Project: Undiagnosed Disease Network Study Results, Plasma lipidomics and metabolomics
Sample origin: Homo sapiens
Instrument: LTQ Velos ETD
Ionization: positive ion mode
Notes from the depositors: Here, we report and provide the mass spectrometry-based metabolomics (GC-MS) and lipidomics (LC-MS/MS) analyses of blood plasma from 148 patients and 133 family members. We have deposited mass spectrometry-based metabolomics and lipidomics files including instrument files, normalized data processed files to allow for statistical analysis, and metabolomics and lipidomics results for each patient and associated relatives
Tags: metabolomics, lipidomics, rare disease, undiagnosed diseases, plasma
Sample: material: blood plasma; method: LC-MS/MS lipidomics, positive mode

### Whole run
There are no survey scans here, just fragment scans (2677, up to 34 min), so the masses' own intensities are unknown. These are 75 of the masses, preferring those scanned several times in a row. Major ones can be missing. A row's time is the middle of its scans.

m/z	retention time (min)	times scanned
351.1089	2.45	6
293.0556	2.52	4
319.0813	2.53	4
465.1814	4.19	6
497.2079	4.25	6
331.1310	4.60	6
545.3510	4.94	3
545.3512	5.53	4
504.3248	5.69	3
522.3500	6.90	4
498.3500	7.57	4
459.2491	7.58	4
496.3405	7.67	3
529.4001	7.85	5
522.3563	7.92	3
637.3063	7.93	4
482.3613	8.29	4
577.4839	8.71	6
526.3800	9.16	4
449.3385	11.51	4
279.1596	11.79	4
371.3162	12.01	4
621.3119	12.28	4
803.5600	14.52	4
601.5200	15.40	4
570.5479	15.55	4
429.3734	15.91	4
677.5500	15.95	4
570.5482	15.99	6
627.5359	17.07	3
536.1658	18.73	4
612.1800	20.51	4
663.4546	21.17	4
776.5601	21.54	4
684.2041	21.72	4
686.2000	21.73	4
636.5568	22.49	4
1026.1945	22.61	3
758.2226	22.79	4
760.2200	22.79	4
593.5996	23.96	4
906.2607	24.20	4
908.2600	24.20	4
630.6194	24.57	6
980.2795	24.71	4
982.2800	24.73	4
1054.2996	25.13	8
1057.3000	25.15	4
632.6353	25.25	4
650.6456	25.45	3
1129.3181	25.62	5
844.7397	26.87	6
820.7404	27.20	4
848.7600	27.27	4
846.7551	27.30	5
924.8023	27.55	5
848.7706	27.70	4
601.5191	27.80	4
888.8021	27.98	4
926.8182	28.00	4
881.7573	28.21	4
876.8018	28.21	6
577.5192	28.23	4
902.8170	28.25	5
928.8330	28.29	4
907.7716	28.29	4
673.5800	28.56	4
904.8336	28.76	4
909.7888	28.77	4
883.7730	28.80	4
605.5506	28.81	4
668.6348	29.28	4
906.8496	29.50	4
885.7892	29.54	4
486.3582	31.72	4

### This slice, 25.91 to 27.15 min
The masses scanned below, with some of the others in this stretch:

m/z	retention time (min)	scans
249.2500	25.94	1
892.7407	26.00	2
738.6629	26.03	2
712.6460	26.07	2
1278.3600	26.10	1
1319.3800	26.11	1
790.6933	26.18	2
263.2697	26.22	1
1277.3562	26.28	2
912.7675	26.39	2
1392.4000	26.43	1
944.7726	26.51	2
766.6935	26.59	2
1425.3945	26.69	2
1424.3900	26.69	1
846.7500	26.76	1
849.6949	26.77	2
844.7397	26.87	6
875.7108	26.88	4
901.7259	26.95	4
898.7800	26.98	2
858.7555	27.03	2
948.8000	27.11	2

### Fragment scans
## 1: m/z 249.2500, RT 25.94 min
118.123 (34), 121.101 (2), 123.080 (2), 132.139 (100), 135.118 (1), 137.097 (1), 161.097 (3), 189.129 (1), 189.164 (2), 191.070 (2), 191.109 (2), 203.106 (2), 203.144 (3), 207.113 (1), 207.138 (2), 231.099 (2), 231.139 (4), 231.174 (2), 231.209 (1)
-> No confident match or formula.

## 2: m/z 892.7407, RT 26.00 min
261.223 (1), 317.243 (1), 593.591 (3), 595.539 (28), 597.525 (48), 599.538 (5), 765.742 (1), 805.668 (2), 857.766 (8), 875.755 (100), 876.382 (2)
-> Ion formula probably C57H98NO6+. This scan alone may not settle the call. Some main peaks are unassigned, so the spectrum may be mixed.

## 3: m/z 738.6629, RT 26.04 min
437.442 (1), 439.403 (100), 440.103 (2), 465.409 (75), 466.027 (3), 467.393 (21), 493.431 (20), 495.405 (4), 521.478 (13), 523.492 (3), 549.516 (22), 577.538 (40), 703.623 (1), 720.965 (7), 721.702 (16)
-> The ion is C45H88NO6+. This scan alone may not settle the call.

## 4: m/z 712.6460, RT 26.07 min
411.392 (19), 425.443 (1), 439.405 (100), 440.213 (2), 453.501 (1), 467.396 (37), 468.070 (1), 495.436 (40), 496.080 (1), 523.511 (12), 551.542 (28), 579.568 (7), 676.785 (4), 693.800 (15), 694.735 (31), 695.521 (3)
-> Ion formula probably C43H86NO6+. Estimated probability 0.90. Likely class: Glycerolipids.
Annotated peaks:
  523.511 C34H67O3+ loss of C9H19NO3
  551.542 C36H71O3+ loss of C7H15NO3

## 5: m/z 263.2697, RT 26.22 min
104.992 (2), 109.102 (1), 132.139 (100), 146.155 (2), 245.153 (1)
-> Ion formula probably C14H35N2O2+. Estimated probability 0.74.
Annotated peaks:
  132.139 C7H18NO+ loss of C7H17NO

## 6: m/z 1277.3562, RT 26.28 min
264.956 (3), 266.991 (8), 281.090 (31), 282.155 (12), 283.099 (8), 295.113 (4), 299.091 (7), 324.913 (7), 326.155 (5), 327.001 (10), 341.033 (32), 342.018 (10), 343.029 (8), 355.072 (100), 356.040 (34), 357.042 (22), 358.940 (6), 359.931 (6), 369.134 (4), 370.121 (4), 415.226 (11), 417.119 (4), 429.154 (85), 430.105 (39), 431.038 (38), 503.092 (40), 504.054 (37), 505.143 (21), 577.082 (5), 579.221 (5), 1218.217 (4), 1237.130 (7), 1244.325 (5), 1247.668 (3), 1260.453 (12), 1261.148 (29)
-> Likely siloxane background ion. This scan alone may not settle the call. Estimated probability 0.93.

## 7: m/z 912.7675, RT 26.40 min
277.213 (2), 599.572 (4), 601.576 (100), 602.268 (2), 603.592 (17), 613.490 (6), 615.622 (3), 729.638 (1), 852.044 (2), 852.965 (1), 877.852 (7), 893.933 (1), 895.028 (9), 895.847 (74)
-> Ion formula probably C57H102NO7+.
Annotated peaks:
  601.576 C37H77O5+

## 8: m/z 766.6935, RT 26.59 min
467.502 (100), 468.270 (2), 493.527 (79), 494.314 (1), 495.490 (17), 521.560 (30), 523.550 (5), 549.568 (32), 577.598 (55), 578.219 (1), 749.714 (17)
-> Ion formula probably C47H92NO6+. This scan alone may not settle the call.

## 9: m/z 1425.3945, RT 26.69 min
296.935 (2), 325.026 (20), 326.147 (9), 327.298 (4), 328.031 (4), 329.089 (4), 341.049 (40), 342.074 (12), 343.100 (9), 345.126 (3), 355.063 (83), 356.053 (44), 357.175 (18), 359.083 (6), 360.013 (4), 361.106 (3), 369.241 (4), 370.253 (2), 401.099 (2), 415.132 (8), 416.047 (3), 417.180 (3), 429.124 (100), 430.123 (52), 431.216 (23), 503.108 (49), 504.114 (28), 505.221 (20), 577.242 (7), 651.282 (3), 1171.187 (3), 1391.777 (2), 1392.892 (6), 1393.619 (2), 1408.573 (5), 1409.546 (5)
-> Likely siloxane background ion. This scan alone may not settle the call. Estimated probability 0.93.

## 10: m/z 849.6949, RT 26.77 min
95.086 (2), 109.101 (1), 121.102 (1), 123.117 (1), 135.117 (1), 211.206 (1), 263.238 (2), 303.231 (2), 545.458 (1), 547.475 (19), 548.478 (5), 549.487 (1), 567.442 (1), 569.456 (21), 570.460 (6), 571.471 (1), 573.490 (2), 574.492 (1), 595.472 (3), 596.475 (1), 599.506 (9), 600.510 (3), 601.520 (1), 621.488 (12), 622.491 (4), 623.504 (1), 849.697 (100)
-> Ion formula probably C53H94NaO6+.
Annotated peaks:
  95.086 C7H11+
  109.101 C8H13+
  123.117 C9H15+
  211.206 C14H27O+
  263.238 C18H31O+
  303.231 C18H32NaO2+
  545.458 C35H61O4+
  547.475 C35H63O4+
  573.490 C37H65O4+
  599.506 C39H67O4+
  621.488 C39H66NaO4+
  849.697 C53H94NaO6+ precursor

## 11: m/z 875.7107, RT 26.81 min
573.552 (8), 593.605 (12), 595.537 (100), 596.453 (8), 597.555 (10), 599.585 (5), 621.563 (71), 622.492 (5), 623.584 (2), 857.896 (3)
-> The ion is C55H96NaO6+. This scan alone may not settle the call.

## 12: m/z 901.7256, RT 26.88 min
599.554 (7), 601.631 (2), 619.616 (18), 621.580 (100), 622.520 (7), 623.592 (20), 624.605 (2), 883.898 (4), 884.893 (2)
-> Ion formula probably C57H98NaO6+.

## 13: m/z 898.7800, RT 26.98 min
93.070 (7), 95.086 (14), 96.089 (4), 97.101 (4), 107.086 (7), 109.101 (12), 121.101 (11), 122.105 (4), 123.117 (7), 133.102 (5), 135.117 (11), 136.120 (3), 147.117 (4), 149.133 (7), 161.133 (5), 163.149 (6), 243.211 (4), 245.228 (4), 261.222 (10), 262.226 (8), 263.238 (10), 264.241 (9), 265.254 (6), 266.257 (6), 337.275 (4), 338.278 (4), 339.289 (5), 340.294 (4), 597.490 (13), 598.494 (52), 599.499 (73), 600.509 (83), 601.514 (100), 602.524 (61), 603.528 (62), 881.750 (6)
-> The ion is C57H102NO6+. The selected precursor is its M+2 isotope peak.

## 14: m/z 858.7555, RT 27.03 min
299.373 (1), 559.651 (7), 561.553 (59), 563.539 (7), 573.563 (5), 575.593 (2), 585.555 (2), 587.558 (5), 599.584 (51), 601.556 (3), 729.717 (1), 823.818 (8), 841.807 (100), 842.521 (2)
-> Ion formula probably C54H100NO6+.

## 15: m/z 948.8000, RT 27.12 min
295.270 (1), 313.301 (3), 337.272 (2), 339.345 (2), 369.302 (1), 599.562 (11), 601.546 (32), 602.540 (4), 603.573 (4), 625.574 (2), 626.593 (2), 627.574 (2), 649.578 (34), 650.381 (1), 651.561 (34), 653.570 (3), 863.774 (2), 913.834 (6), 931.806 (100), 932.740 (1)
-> Ion formula probably C61H106NO6+. This scan alone may not settle the call. Estimated probability 0.78.
Annotated peaks:
  599.562 C37H75O5+
  601.546 C39H71NO3+•
  603.573 C40H75O3+
  649.578 C41H77O5+
  651.561 C43H73NO3+•

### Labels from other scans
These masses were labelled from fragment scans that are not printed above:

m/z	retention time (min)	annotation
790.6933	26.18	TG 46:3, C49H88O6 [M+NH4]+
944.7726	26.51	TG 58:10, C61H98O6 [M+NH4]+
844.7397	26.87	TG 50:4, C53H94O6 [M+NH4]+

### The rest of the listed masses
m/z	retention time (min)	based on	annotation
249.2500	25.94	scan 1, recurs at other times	unknown (perhaps background, or a peak's tail)
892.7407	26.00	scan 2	tentatively C57H98NO6+ (the spectrum may be mixed)
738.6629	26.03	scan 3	probably C45H88NO6+
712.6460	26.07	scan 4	tentatively C43H86NO6+
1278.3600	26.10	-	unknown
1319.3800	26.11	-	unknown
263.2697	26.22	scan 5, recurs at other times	tentatively C14H35N2O2+ (perhaps background, or a peak's tail)
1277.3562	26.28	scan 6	probably a siloxane background ion
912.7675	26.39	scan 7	tentatively C57H102NO7+
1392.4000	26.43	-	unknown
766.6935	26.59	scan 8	tentatively C47H92NO6+
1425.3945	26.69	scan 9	probably a siloxane background ion
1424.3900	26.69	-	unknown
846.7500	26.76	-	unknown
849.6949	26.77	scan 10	tentatively C53H94NaO6+
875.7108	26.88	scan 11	probably C55H96NaO6+
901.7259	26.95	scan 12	tentatively C57H98NaO6+
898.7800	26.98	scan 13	perhaps an isotope peak of C57H102NO6+
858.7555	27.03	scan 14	tentatively C54H100NO6+
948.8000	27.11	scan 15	tentatively C61H106NO6+